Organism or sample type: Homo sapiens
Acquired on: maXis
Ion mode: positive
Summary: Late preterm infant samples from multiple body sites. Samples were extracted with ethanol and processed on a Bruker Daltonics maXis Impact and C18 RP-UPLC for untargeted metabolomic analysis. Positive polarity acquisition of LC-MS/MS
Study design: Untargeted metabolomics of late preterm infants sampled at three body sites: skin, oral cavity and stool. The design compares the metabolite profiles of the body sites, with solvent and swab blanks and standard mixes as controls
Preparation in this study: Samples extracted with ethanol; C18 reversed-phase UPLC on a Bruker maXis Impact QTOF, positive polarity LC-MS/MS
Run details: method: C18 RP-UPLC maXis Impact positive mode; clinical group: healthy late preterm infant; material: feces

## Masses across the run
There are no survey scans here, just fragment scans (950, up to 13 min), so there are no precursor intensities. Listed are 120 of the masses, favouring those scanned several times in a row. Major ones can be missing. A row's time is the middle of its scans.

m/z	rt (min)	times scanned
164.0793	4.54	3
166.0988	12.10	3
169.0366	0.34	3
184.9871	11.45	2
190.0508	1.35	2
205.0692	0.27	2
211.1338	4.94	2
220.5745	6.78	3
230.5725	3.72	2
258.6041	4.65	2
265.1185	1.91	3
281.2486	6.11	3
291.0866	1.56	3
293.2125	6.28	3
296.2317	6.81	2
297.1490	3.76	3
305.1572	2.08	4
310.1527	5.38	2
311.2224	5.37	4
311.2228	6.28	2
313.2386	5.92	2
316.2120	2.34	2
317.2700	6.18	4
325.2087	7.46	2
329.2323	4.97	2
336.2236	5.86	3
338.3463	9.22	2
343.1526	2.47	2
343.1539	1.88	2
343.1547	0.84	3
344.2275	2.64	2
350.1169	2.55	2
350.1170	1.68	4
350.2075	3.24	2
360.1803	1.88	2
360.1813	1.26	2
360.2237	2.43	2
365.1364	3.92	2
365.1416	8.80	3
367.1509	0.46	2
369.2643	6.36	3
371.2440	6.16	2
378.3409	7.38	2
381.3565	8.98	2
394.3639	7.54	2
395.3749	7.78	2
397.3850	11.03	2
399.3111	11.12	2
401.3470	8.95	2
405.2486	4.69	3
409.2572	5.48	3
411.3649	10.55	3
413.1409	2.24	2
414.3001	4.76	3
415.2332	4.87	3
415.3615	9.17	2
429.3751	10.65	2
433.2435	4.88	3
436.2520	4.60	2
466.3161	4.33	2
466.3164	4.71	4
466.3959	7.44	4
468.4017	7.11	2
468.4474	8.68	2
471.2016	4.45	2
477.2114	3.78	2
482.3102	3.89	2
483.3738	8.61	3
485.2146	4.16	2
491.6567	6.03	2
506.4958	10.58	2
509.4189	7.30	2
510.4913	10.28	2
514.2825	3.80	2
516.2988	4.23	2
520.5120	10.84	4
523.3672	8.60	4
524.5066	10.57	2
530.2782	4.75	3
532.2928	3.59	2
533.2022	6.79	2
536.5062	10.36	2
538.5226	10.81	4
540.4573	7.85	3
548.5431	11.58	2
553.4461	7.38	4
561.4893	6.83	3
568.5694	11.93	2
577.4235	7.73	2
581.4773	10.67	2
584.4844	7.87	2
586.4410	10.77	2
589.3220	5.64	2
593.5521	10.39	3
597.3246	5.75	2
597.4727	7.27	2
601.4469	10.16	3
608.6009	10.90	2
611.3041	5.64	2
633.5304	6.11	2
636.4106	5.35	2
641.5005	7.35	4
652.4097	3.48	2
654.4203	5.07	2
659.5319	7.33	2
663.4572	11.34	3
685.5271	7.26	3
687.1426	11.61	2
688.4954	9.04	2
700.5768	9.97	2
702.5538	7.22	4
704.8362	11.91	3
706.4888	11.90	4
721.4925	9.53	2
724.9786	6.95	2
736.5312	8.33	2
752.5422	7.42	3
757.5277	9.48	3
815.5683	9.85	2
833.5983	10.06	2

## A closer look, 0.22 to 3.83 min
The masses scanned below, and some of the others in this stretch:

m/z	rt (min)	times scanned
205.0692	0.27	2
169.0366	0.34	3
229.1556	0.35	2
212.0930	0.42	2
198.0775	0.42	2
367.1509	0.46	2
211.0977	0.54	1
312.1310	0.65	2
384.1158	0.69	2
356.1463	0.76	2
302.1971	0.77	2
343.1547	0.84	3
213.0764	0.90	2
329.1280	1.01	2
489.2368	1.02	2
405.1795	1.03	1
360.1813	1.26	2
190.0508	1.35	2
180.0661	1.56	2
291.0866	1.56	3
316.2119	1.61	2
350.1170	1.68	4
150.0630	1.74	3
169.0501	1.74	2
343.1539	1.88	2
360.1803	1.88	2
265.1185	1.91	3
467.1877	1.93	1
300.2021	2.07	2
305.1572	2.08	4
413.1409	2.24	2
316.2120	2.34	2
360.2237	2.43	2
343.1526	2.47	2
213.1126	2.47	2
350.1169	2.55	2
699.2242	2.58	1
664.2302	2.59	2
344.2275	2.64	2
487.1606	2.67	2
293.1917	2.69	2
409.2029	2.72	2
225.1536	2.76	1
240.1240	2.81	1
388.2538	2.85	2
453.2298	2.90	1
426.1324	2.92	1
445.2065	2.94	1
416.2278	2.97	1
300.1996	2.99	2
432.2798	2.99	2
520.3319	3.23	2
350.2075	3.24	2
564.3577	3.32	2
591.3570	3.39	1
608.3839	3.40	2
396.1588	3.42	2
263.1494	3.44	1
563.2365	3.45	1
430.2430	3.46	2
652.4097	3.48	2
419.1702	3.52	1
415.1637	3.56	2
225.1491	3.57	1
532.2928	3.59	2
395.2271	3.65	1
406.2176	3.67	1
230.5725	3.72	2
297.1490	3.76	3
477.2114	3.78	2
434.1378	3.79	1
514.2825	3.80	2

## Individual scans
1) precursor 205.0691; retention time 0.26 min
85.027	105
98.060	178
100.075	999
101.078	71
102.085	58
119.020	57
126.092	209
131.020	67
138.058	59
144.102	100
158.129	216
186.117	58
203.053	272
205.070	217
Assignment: Tentative composition C6H14NaO6+. This scan alone may not settle the call. Some main peaks are unassigned, so the spectrum may be mixed.

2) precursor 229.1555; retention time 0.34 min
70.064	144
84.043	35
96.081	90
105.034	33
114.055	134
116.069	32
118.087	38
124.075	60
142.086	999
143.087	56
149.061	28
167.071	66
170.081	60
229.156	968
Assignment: [M]+ of C11H21N2O3; best candidate, uncertain: Tmap, CC(C(=O)N1CCCC1C(=O)[O-])[N+](C)(C)C. (p = 0.66).
Fragment ions: 229.156: C11H21N2O3+ (precursor); 170.081: C8H12NO3+ (C3H9N lost); 142.086: C7H12NO2+ (C4H9NO lost); 124.075: C7H10NO+ (C4H11NO2 lost); 114.055: C5H8NO2+ (C6H13NO lost); 96.081: C6H10N+ (C5H11NO3 lost); 70.064: C4H8N+ (C7H13NO3 lost)
Ranked candidates: Tmap, CC(C(=O)N1CCCC1C(=O)[O-])[N+](C)(C)C as [M]+: 0.66; C[N+](C)(C)CCC(=O)N1CCCC1C(=O)O as [M]+ (in silico): 0.03; other: 0.31

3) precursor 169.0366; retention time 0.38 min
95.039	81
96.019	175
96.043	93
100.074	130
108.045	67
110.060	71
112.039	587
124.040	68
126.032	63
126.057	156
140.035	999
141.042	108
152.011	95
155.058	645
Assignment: [M+H]+ of C5H4N4O3; best candidate, uncertain: Uric acid, O=c1[nH]c(=O)c2[nH]c(O)nc2[nH]1. This scan alone may not settle the call. (p = 0.54).
Fragment ions: 141.042: C4H5N4O2+ (CO lost); 96.019: C3H2N3O+ (C2H3NO2 lost)
Ranked candidates for C5H4N4O3 [M+H]+: Uric acid, O=c1[nH]c(=O)c2[nH]c(O)nc2[nH]1: 0.54; 2,4-dihydro-1H-pyrazolo[4,3-d]pyrimidine-3,5,7-trione, O=c1[nH]c(=O)c2[nH][nH]c(=O)c2[nH]1: 0.03; other: 0.43

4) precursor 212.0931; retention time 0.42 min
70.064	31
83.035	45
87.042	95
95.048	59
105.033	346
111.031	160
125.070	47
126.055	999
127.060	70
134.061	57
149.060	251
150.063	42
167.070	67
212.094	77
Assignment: Ion formula C10H14NO4+; adduct and structure open. This scan alone may not settle the call. (p = 0.97).
Fragment ions: 212.094: C10H14NO4+ (precursor); 167.070: C9H11O3+ (CH3NO lost); 149.060: C9H9O2+ (CH5NO2 lost); 134.061: C8H8NO+ (C2H6O3 lost); 126.055: C6H8NO2+ (C4H6O2 lost); 105.033: C7H5O+ (C3H9NO3 lost); 95.048: C6H7O+ (C4H7NO3 lost); 87.042: C4H7O2+ (C6H7NO2 lost)
Ranked candidates for C10H13NO4 [M+H]+: 4-(3-hydroxy-2-methyl-4-oxo-1-pyridinyl)butanoic acid, Cc1c(O)c(=O)ccn1CCCC(=O)O: 0.24; other: 0.76

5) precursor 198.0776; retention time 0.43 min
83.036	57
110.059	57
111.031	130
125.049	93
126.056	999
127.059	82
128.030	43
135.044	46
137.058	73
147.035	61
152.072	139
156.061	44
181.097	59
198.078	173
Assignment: Tentative composition C9H12NO4+. (p = 0.62).
Fragment ions: 198.078: C9H12NO4+ (precursor); 152.072: C8H10NO2+ (CH2O2 lost); 137.058: C8H9O2+ (CH3NO2 lost); 135.044: C8H7O2+ (CH5NO2 lost); 126.056: C6H8NO2+ (C3H4O2 lost); 110.059: C6H8NO+ (C3H4O3 lost)

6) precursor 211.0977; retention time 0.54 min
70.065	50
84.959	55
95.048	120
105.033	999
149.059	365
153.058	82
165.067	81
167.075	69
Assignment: [M+H]+ of C11H14O4, probably 2-(2-Hydroxyethoxy)ethyl benzoate, O=C(OCCOCCO)c1ccccc1. (p = 0.72).
Fragment ions: 149.059: C9H9O2+ (*CCOC(=O)c1ccccc1); 105.033: C7H5O+ benzoyl; 95.048: C6H7O+ (C5H8O3 lost)
Ranked candidates for C11H14O4 [M+H]+: 2-(2-Hydroxyethoxy)ethyl benzoate, O=C(OCCOCCO)c1ccccc1: 0.72; other: 0.28

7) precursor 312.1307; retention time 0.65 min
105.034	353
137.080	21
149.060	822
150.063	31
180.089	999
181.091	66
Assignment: [M+H]+ of C12H17N5O5; best candidate, uncertain: N2,N2-Dimethylguanosine, CN(C)c1nc2c(ncn2C2OC(CO)C(O)C2O)c(=O)[nH]1. (p = 0.68).
Fragment ions: 180.089: C7H10N5O+ (C5H8O4 lost); 149.060: C9H9O2+ (C3H9N5O3 lost); 105.034: C7H5O+
Ranked candidates for C12H17N5O5 [M+H]+: N2,N2-Dimethylguanosine, CN(C)c1nc2c(ncn2C2OC(CO)C(O)C2O)c(=O)[nH]1: 0.68; other: 0.32

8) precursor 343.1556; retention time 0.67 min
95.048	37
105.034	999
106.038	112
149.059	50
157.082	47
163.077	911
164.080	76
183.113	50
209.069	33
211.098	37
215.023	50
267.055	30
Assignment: [M+H]+ of C20H22O5; best candidate, uncertain: Di(propylene glycol) dibenzoate, CC(COCC(C)OC(=O)c1ccccc1)OC(=O)c1ccccc1. (p = 0.60).
Fragment ions: 163.077: C10H11O2+ (C10H12O3 lost); 149.059: C9H9O2+ (C11H14O3 lost); 105.034: C7H5O+
Ranked candidates for C20H22O5 [M+H]+: Di(propylene glycol) dibenzoate, CC(COCC(C)OC(=O)c1ccccc1)OC(=O)c1ccccc1: 0.60; 2-(2-benzoyloxypropoxy)propyl benzoate, CC(COC(=O)c1ccccc1)OCC(C)OC(=O)c1ccccc1: 0.11; 3-(3-benzoyloxypropoxy)propyl benzoate, O=C(OCCCOCCCOC(=O)c1ccccc1)c1ccccc1: 0.10; 2-(1-benzoyloxypropan-2-yloxy)propyl benzoate, CC(COC(=O)c1ccccc1)OC(C)COC(=O)c1ccccc1: 0.09; other: 0.10

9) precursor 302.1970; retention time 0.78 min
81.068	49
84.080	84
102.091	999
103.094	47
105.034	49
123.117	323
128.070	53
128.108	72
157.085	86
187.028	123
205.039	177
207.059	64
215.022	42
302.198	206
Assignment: [M+H]+ of C15H27NO5; best candidate, uncertain: CC1(C)CC(OC(=O)CCC(=O)O)CC(C)(C)N1CCO. (p = 0.62).
Fragment ions: 302.198: C15H28NO5+ (precursor); 157.085: C8H13O3+ (C7H15NO2 lost); 128.108: C7H14NO+ (C8H14O4 lost); 128.070: C6H10NO2+ (C9H18O3 lost); 123.117: C9H15+ (C6H13NO5 lost); 105.034: C7H5O+; 102.091: C5H12NO+; 84.080: C5H10N+; 81.068: C6H9+
Ranked candidates for C15H27NO5 [M+H]+: CC1(C)CC(OC(=O)CCC(=O)O)CC(C)(C)N1CCO: 0.62; CC1(C)CC(O)CC(C)(C)N1CCOC(=O)CCC(=O)O: 0.05; CCON1C(C)(C)CC(OC(=O)CCC(=O)O)CC1(C)C: 0.04; CC(O)N1C(C)(C)CC(OC(=O)CCC(=O)O)CC1(C)C: 0.03; other: 0.26

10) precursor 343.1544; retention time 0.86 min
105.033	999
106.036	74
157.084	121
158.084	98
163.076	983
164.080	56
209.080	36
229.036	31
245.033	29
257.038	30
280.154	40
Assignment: [M+H]+ of C20H22O5; best candidate, uncertain: Di(propylene glycol) dibenzoate, CC(COCC(C)OC(=O)c1ccccc1)OC(=O)c1ccccc1. (p = 0.60).
Fragment ions: 163.076: C10H11O2+ (C10H12O3 lost); 105.033: C7H5O+
Ranked candidates for C20H22O5 [M+H]+: Di(propylene glycol) dibenzoate, CC(COCC(C)OC(=O)c1ccccc1)OC(=O)c1ccccc1: 0.60; 2-(2-benzoyloxypropoxy)propyl benzoate, CC(COC(=O)c1ccccc1)OCC(C)OC(=O)c1ccccc1: 0.11; 3-(3-benzoyloxypropoxy)propyl benzoate, O=C(OCCCOCCCOC(=O)c1ccccc1)c1ccccc1: 0.10; 2-(1-benzoyloxypropan-2-yloxy)propyl benzoate, CC(COC(=O)c1ccccc1)OC(C)COC(=O)c1ccccc1: 0.09; other: 0.10

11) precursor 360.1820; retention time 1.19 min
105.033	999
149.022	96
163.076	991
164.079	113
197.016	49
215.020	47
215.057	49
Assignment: [M+NH4]+ of C20H22O5; best candidate, uncertain: Di(propylene glycol) dibenzoate, CC(COCC(C)OC(=O)c1ccccc1)OC(=O)c1ccccc1. (p = 0.62).
Fragment ions: 163.076: C10H11O2+ (C10H15NO3 lost); 149.022: C8H5O3+; 105.033: C7H5O+
Ranked candidates for C20H22O5 [M+NH4]+: Di(propylene glycol) dibenzoate, CC(COCC(C)OC(=O)c1ccccc1)OC(=O)c1ccccc1: 0.62; 2-(2-benzoyloxypropoxy)propyl benzoate, CC(COC(=O)c1ccccc1)OCC(C)OC(=O)c1ccccc1: 0.14; 2-(1-benzoyloxypropan-2-yloxy)propyl benzoate, CC(COC(=O)c1ccccc1)OC(C)COC(=O)c1ccccc1: 0.06; 3-(3-benzoyloxypropoxy)propyl benzoate, O=C(OCCCOCCCOC(=O)c1ccccc1)c1ccccc1: 0.04; other: 0.14

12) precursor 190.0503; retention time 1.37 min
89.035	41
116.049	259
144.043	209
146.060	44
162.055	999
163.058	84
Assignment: [M+H]+ of C10H7NO3, probably Kynurenic acid, O=C(O)c1cc(=O)c2ccccc2[nH]1. (p = 0.80).
Fragment ions: 162.055: C9H8NO2+ (CO lost); 146.060: C9H8NO+ (CO2 lost); 144.043: C9H6NO+ (CH2O2 lost); 116.049: C8H6N+ (C2H2O3 lost)
Ranked candidates for C10H7NO3 [M+H]+: Kynurenic acid, O=C(O)c1cc(=O)c2ccccc2[nH]1: 0.80; 8-hydroxy-2-quinolinecarboxylic acid, O=C(O)c1ccc2cccc(O)c2n1: 0.05; other: 0.15

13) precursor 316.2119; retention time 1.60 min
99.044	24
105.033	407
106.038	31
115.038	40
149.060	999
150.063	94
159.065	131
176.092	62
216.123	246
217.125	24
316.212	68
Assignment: [M+H]+ of C16H29NO5; a weak lead is COC(=O)CCC(=O)OCCN1C(C)(C)CC(O)CC1(C)C or something close to it. This scan alone may not settle the call. (p = 0.52).
Fragment ions: 316.212: C16H30NO5+ (precursor); 216.123: C10H18NO4+ (C6H12O lost); 176.092: C7H14NO4+ (C9H16O lost); 159.065: C7H11O4+ (C9H19NO lost); 149.060: C9H9O2+; 105.033: C7H5O+
Ranked candidates for C16H29NO5 [M+H]+: COC(=O)CCC(=O)OCCN1C(C)(C)CC(O)CC1(C)C: 0.33; C=C(CC(=O)OC)OOCCN1C(C)(C)CC(O)CC1(C)C: 0.06; COC(=O)CCC(=O)OCCN1C(C)(C)CCC(O)C1(C)C: 0.04; other: 0.57

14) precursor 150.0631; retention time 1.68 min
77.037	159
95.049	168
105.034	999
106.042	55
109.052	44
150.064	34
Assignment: Ion formula C9H9O2+; adduct and structure open. The selected precursor is its M+1 isotope peak. (p = 0.97)

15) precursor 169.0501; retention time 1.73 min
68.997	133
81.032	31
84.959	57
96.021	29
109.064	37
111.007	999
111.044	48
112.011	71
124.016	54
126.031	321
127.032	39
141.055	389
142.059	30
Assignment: [M+H]+ of C8H8O4; best candidate, uncertain: 2,6-Dimethoxyquinone, COC1=CC(=O)C=C(OC)C1=O. (p = 0.60).
Fragment ions: 141.055: C7H9O3+ (CO lost); 111.044: C6H7O2+ (C2H2O2 lost); 111.007: C5H3O3+ (C3H6O lost); 68.997: C3HO2+ (C5H8O2 lost)
Ranked candidates for C8H8O4 [M+H]+: 2,6-Dimethoxyquinone, COC1=CC(=O)C=C(OC)C1=O: 0.60; 2,5-Dimethoxy-1,4-benzoquinone, COC1=CC(=O)C(OC)=CC1=O: 0.14; 4,5-dimethoxycyclohexa-3,5-diene-1,2-dione, COC1=CC(=O)C(=O)C=C1OC: 0.05; 3,5-dimethoxycyclohexa-3,5-diene-1,2-dione, COC1=CC(=O)C(=O)C(OC)=C1: 0.04; other: 0.17

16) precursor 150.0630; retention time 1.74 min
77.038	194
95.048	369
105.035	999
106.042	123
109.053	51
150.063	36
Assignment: Ion formula C9H9O2+; adduct and structure open. The selected precursor is its M+1 isotope peak. (p = 0.97)

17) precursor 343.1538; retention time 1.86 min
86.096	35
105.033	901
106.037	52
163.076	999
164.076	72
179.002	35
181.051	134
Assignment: [M+H]+ of C20H22O5; best candidate, uncertain: Di(propylene glycol) dibenzoate, CC(COCC(C)OC(=O)c1ccccc1)OC(=O)c1ccccc1. (p = 0.60).
Fragment ions: 181.051: C9H9O4+ (C11H14O lost); 163.076: C10H11O2+ (C10H12O3 lost); 105.033: C7H5O+
Ranked candidates for C20H22O5 [M+H]+: Di(propylene glycol) dibenzoate, CC(COCC(C)OC(=O)c1ccccc1)OC(=O)c1ccccc1: 0.60; 2-(2-benzoyloxypropoxy)propyl benzoate, CC(COC(=O)c1ccccc1)OCC(C)OC(=O)c1ccccc1: 0.11; 3-(3-benzoyloxypropoxy)propyl benzoate, O=C(OCCCOCCCOC(=O)c1ccccc1)c1ccccc1: 0.10; 2-(1-benzoyloxypropan-2-yloxy)propyl benzoate, CC(COC(=O)c1ccccc1)OC(C)COC(=O)c1ccccc1: 0.09; other: 0.10

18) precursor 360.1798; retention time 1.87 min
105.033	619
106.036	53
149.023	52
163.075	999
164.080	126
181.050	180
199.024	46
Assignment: Appears at about the same time as scan 17, and together they fit one molecule, C20H22O5, as [M+H]+ there and [M+NH4]+ here. [M+NH4]+ of C20H22O5; best candidate, uncertain: Di(propylene glycol) dibenzoate, CC(COCC(C)OC(=O)c1ccccc1)OC(=O)c1ccccc1. (p = 0.62).
Fragment ions: 181.050: C9H9O4+ (C11H17NO lost); 163.075: C10H11O2+ (C10H15NO3 lost); 149.023: C8H5O3+; 105.033: C7H5O+
Ranked candidates for C20H22O5 [M+NH4]+: Di(propylene glycol) dibenzoate, CC(COCC(C)OC(=O)c1ccccc1)OC(=O)c1ccccc1: 0.62; 2-(2-benzoyloxypropoxy)propyl benzoate, CC(COC(=O)c1ccccc1)OCC(C)OC(=O)c1ccccc1: 0.14; 2-(1-benzoyloxypropan-2-yloxy)propyl benzoate, CC(COC(=O)c1ccccc1)OC(C)COC(=O)c1ccccc1: 0.06; 3-(3-benzoyloxypropoxy)propyl benzoate, O=C(OCCCOCCCOC(=O)c1ccccc1)c1ccccc1: 0.04; other: 0.14

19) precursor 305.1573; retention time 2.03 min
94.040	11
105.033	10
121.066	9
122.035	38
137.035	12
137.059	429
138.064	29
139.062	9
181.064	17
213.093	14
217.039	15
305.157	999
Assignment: [M+Na]+ of C12H26O7, probably Hexaethylene glycol, OCCOCCOCCOCCOCCOCCO. This ion alone may not settle the call. (p = 0.80)

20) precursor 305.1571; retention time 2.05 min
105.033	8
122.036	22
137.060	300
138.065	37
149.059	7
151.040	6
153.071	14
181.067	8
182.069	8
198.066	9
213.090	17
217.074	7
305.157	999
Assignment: [M+Na]+ of C12H26O7, probably Hexaethylene glycol, OCCOCCOCCOCCOCCOCCO. This ion alone may not settle the call. (p = 0.80).
Fragment ions: 305.157: C12H26NaO7+ (precursor); 137.060: C8H9O2+

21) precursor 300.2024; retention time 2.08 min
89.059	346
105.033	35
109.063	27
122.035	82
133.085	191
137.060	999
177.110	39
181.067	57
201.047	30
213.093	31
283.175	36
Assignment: Appears at about the same time as scan 19, and together they fit one molecule, C12H26O7, as [M+Na]+ there and [M+NH4]+ here. [M+NH4]+ of C12H26O7, probably Hexaethylene glycol, OCCOCCOCCOCCOCCOCCO. (p = 0.86).
Fragment ions: 137.060: C8H9O2+; 133.085: C6H13O3+ (*CCOCCOCCO); 89.059: C4H9O2+ (*CCOCCO)
Ranked candidates for C12H26O7 [M+NH4]+: Hexaethylene glycol, OCCOCCOCCOCCOCCOCCO: 0.86; other: 0.14

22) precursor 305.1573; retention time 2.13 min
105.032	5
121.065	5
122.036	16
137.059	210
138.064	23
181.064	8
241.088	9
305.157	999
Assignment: [M+Na]+ of C12H26O7, probably Hexaethylene glycol, OCCOCCOCCOCCOCCOCCO. This ion alone may not settle the call. (p = 0.80).
Fragment ions: 305.157: C12H26NaO7+ (precursor); 137.059: C8H9O2+

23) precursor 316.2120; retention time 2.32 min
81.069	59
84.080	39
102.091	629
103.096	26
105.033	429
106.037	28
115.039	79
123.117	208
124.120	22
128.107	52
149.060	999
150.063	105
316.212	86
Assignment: Ion C16H30NO5+, likely [M+H]+ of C16H29NO5; structure open. This scan alone may not settle the call. (p = 0.85).
Fragment ions: 316.212: C16H30NO5+ (precursor); 149.060: C9H9O2+; 128.107: C7H14NO+ (C9H16O4 lost); 123.117: C9H15+ (C7H15NO5 lost); 115.039: C5H7O3+; 105.033: C7H5O+; 102.091: C5H12NO+; 81.069: C6H9+
Ranked candidates for C16H29NO5 [M+H]+: COC(=O)CCC(=O)OCCN1C(C)(C)CC(O)CC1(C)C: 0.09; CC1(C)CC(OC(=O)CCCC(=O)O)CC(C)(C)N1CCO (in silico): 0.03; other: 0.88

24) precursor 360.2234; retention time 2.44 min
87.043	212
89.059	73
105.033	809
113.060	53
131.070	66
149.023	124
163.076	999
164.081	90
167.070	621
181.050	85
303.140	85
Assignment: By mass alone: 89.059 C4H9O2+, 87.043 C4H7O2+. No formula scored well. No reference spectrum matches.

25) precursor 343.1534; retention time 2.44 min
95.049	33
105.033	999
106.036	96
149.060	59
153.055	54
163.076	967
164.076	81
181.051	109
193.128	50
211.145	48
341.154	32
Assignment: [M+H]+ of C20H22O5; best candidate, uncertain: Di(propylene glycol) dibenzoate, CC(COCC(C)OC(=O)c1ccccc1)OC(=O)c1ccccc1. (p = 0.60).
Fragment ions: 181.051: C9H9O4+ (C11H14O lost); 163.076: C10H11O2+ (C10H12O3 lost); 153.055: C8H9O3+ (C12H14O2 lost); 149.060: C9H9O2+ (C11H14O3 lost); 105.033: C7H5O+
Ranked candidates for C20H22O5 [M+H]+: Di(propylene glycol) dibenzoate, CC(COCC(C)OC(=O)c1ccccc1)OC(=O)c1ccccc1: 0.60; 2-(2-benzoyloxypropoxy)propyl benzoate, CC(COC(=O)c1ccccc1)OCC(C)OC(=O)c1ccccc1: 0.11; 3-(3-benzoyloxypropoxy)propyl benzoate, O=C(OCCCOCCCOC(=O)c1ccccc1)c1ccccc1: 0.10; 2-(1-benzoyloxypropan-2-yloxy)propyl benzoate, CC(COC(=O)c1ccccc1)OC(C)COC(=O)c1ccccc1: 0.09; other: 0.10

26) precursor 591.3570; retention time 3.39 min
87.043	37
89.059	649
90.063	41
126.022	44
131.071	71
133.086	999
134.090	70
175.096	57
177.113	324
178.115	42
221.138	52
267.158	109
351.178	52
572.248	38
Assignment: C26H54O14, [M+H]+: HO-PEG13-OH or an isomer (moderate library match). OCCOCCOCCOCCOCCOCCOCCOCCOCCOCCOCCOCCOCCO.
Fragment ions: 221.138: C10H21O5+; 177.113: C8H17O4+; 175.096: C8H15O4+; 133.086: C6H13O3+; 131.071: C6H11O3+; 89.059: C4H9O2+; 87.043: C4H7O2+

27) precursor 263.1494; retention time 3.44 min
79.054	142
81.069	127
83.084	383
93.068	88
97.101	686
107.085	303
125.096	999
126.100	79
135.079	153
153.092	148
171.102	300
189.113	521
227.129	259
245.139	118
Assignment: Tentative: MG 9:1;O2 (C12H22O6, [M+H]+). The places of the oxygens and of any double bond are not determined.
Fragment ions: 245.139: C12H21O5+ (H2O lost); 227.129: C12H19O4+ (2 H2O lost); 189.113: C9H17O4+ (C3H6O2 lost); 171.102: C9H15O3+ (C3H8O3 lost); 153.092: C9H13O2+; 135.079: C9H11O+; 125.096: C8H13O+ (C4H10O5 lost); 107.085: C8H11+; 97.101: C7H13+ (C5H10O6 lost); 93.068: C7H9+; 83.084: C6H11+ (C6H12O6 lost); 81.069: C6H9+ (C6H14O6 lost); 79.054: C6H7+

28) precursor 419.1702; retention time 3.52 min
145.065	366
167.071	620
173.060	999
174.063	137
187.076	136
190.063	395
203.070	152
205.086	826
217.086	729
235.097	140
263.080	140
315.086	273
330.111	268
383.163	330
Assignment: Formula C22H26O8, ion [M+H]+. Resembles syringaresinol (COc1cc(C2OCC3C(c4cc(OC)c(O)c(OC)c4)OCC23)cc(OC)c1O) but not peak for peak; possibly an isomer.
Fragment ions: 315.086: C17H15O6+ (C5H12O2 lost); 235.097: C13H15O4+ (C9H12O4 lost); 217.086: C13H13O3+; 205.086: C12H13O3+; 203.070: C12H11O3+; 187.076: C12H11O2+; 173.060: C11H9O2+; 167.071: C9H11O3+; 145.065: C10H9O+

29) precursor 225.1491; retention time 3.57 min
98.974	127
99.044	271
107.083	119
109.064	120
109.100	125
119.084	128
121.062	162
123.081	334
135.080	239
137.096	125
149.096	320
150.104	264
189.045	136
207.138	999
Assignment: Ion C13H21O3+, likely [M+H]+ of C13H20O3; structure open. (p = 0.97).
Fragment ions: 207.138: C13H19O2+ (H2O lost); 149.096: C10H13O+ (C3H8O2 lost); 137.096: C9H13O+ (C4H8O2 lost); 135.080: C9H11O+ (C4H10O2 lost); 123.081: C8H11O+ (C5H10O2 lost); 119.084: C9H11+ (C4H10O3 lost); 109.100: C8H13+ (C5H8O3 lost); 109.064: C7H9O+ (C6H12O2 lost); 99.044: C5H7O2+ (C8H14O lost)

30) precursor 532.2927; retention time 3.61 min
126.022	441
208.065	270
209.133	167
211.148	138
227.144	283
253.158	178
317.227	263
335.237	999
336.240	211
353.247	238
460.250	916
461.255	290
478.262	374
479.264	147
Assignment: Ion C26H46NO8S+, likely [M+H]+ of C26H45NO8S; structure open. (p = 0.97). Likely class: Steroids and steroid derivatives.
Fragment ions: 478.262: C26H40NO5S+ (3 H2O lost); 460.250: C26H38NO4S+; 253.158: C18H21O+; 211.148: C16H19+; 209.133: C16H17+; 208.065: C7H14NO4S+; 126.022: C2H8NO3S+
Ranked candidates for C26H45NO8S [M+H]+: CC(CCC(=O)NCCS(=O)(=O)O)C1CCC2(O)C3C(O)CC4CC(O)CC(O)C4(C)C3CCC12C: 0.04; CC(CCC(=O)NCCS(=O)(=O)O)C1CCC2C3C(O)C(O)C4CC(O)CCC4(C)C3CC(O)C12C (in silico): 0.03; CC(CCC(=O)NCCS(=O)(=O)O)C1CCC2C3C(O)CC4CC(O)CC(O)C4(C)C3CC(O)C12C (in silico): 0.03; other: 0.90

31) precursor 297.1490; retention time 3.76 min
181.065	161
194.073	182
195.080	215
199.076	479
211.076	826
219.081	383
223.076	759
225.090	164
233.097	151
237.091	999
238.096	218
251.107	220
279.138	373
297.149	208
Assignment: Ion formula C19H21O3+; adduct and structure open. (p = 1.00).
Fragment ions: 297.149: C19H21O3+ (precursor); 279.138: C19H19O2+ (H2O lost); 251.107: C17H15O2+ (C2H6O lost); 237.091: C16H13O2+ (C3H8O lost); 233.097: C17H13O+; 225.090: C15H13O2+ (C4H8O lost); 223.076: C15H11O2+ (C4H10O lost); 219.081: C16H11O+; 211.076: C14H11O2+ (C5H10O lost); 199.076: C13H11O2+ (C6H10O lost); 195.080: C14H11O+ (C5H10O2 lost); 181.065: C13H9O+ (C6H12O2 lost)

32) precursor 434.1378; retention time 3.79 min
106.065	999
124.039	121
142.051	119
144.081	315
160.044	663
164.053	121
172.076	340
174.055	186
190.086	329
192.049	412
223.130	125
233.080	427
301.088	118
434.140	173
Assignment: Tentative composition C20H24N3O6S+. (p = 0.57).
Fragment ions: 434.140: C20H24N3O6S+ (precursor); 190.086: C11H12NO2+; 174.055: C10H8NO2+; 172.076: C11H10NO+; 164.053: C9H10NS+; 160.044: C6H10NO2S+; 144.081: C10H10N+; 142.051: C6H8NO3+; 124.039: C6H6NO2+; 106.065: C7H8N+
Ranked candidates for C20H23N3O6S [M+H]+: CC1(C)SC2C(NC(=O)C(N)c3ccccc3)C(=O)N2C1C(=O)OC1CCC(=O)O1: 0.23; CC1(C)SC2C(NC(=O)Cc3ccccc3N)C(=O)N2C1C(=O)OC1CCC(=O)O1: 0.08; CCC(OC(C)=O)C1=C(C(=O)O)N2C(=O)C(NC(=O)C(N)c3ccccc3)C2SC1: 0.04; other: 0.65

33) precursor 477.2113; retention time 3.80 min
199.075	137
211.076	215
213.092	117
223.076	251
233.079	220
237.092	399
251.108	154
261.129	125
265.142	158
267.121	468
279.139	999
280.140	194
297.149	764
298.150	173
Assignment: Ion C25H33O9+, likely [M+H]+ of C25H32O9; structure open. (p = 0.96).
Fragment ions: 297.149: C19H21O3+ (C6H12O6 lost); 279.139: C19H19O2+ (C6H14O7 lost); 267.121: C14H19O5+; 265.142: C15H21O4+; 261.129: C19H17O+; 251.108: C17H15O2+; 237.092: C16H13O2+; 233.079: C13H13O4+; 223.076: C15H11O2+; 213.092: C14H13O2+; 211.076: C14H11O2+; 199.075: C13H11O2+

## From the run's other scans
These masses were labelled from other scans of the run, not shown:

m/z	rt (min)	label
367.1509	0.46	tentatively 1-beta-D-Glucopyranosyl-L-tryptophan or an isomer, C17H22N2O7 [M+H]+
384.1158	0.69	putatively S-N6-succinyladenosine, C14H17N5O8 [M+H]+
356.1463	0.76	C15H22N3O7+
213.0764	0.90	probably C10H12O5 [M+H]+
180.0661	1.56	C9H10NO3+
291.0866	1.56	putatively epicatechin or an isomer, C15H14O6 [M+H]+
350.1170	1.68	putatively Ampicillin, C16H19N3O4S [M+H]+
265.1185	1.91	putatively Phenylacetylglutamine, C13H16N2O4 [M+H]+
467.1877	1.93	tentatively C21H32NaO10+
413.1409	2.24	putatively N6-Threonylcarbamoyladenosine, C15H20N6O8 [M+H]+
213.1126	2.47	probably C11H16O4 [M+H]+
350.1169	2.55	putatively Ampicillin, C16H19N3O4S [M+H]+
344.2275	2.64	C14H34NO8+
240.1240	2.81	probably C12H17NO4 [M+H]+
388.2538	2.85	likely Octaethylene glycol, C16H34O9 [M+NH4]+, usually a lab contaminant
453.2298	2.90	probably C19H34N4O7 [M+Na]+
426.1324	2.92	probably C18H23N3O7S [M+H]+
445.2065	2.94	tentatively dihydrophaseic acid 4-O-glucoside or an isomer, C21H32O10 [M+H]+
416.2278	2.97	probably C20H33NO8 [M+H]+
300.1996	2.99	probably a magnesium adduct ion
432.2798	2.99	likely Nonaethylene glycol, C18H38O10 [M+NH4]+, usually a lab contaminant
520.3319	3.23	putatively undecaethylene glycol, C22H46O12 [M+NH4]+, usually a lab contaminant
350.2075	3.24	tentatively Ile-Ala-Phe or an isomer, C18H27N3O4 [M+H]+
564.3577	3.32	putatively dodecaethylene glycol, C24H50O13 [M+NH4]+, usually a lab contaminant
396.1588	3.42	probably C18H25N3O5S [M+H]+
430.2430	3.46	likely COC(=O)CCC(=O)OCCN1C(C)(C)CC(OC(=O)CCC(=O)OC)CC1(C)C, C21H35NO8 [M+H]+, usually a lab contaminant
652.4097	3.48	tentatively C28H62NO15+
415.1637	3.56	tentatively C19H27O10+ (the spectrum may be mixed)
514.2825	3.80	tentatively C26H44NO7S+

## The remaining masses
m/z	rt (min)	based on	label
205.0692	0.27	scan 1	tentatively C6H14NaO6+ (the spectrum may be mixed)
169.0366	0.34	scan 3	tentatively Uric acid, C5H4N4O3 [M+H]+
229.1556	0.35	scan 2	tentatively Tmap, C11H21N2O3 [M]+
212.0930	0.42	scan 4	probably C10H14NO4+
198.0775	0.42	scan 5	tentatively C9H12NO4+
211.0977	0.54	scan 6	likely 2-(2-Hydroxyethoxy)ethyl benzoate, C11H14O4 [M+H]+, usually a lab contaminant
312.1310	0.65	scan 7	tentatively N2,N2-Dimethylguanosine, C12H17N5O5 [M+H]+
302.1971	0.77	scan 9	tentatively CC1(C)CC(OC(=O)CCC(=O)O)CC(C)(C)N1CCO, C15H27NO5 [M+H]+, usually a lab contaminant
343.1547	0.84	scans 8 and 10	tentatively Di(propylene glycol) dibenzoate, C20H22O5 [M+H]+, usually a lab contaminant
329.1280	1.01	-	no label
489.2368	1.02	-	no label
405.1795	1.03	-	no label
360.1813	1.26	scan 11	tentatively Di(propylene glycol) dibenzoate, C20H22O5 [M+NH4]+, usually a lab contaminant
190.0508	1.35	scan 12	likely Kynurenic acid, C10H7NO3 [M+H]+
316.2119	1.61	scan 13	tentatively COC(=O)CCC(=O)OCCN1C(C)(C)CC(O)CC1(C)C or an isomer, C16H29NO5 [M+H]+, usually a lab contaminant
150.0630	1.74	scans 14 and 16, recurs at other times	perhaps an isotope peak of C9H9O2+ (perhaps background, or a peak's tail)
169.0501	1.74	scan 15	tentatively 2,6-Dimethoxyquinone, C8H8O4 [M+H]+
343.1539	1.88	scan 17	tentatively Di(propylene glycol) dibenzoate, C20H22O5 [M+H]+, usually a lab contaminant
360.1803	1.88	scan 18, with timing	probably [M+NH4]+ of the molecule that gives 343.1539 (tentatively Di(propylene glycol) dibenzoate), usually a lab contaminant
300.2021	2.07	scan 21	likely Hexaethylene glycol, C12H26O7 [M+NH4]+, usually a lab contaminant
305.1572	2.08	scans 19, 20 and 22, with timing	probably [M+Na]+ of the molecule that gives 300.2021 (likely Hexaethylene glycol), usually a lab contaminant
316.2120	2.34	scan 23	probably C16H29NO5 [M+H]+
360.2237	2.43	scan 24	no label
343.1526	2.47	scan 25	tentatively Di(propylene glycol) dibenzoate, C20H22O5 [M+H]+, usually a lab contaminant
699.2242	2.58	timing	probably [2M+H]+ of the molecule that gives 350.1169 (putatively Ampicillin)
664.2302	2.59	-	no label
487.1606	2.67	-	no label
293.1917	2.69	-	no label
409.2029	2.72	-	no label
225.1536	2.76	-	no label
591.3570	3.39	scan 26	tentatively HO-PEG13-OH or an isomer, C26H54O14 [M+H]+, usually a lab contaminant
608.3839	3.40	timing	probably [M+NH4]+ of the molecule that gives 591.3570 (tentatively HO-PEG13-OH or an isomer), usually a lab contaminant
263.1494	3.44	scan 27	tentatively MG 9:1;O2 or an isomer, C12H22O6 [M+H]+
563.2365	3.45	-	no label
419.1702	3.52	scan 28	tentatively syringaresinol or an isomer, C22H26O8 [M+H]+
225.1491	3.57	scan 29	probably C13H20O3 [M+H]+
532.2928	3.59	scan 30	probably C26H45NO8S [M+H]+
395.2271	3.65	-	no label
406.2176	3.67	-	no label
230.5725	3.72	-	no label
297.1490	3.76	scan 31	C19H21O3+
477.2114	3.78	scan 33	probably C25H32O9 [M+H]+
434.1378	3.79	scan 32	tentatively C20H24N3O6S+

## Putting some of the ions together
- At 1.88 min, 2 masses probably come from one molecule, tentatively Di(propylene glycol) dibenzoate (C20H22O5), usually a lab contaminant: 343.1539 [M+H]+ and 360.1803 [M+NH4]+.
- At 2.07 min, 2 masses probably come from one molecule, likely Hexaethylene glycol (C12H26O7), usually a lab contaminant: 300.2021 [M+NH4]+ and 305.1572 [M+Na]+.
- At 2.55 min, 2 masses probably come from one molecule, putatively Ampicillin (C16H19N3O4S): 350.1169 [M+H]+ and 699.2242 [2M+H]+.
- At 3.39 min, 2 masses probably come from one molecule, tentatively HO-PEG13-OH or an isomer (C26H54O14), usually a lab contaminant: 591.3570 [M+H]+ and 608.3839 [M+NH4]+.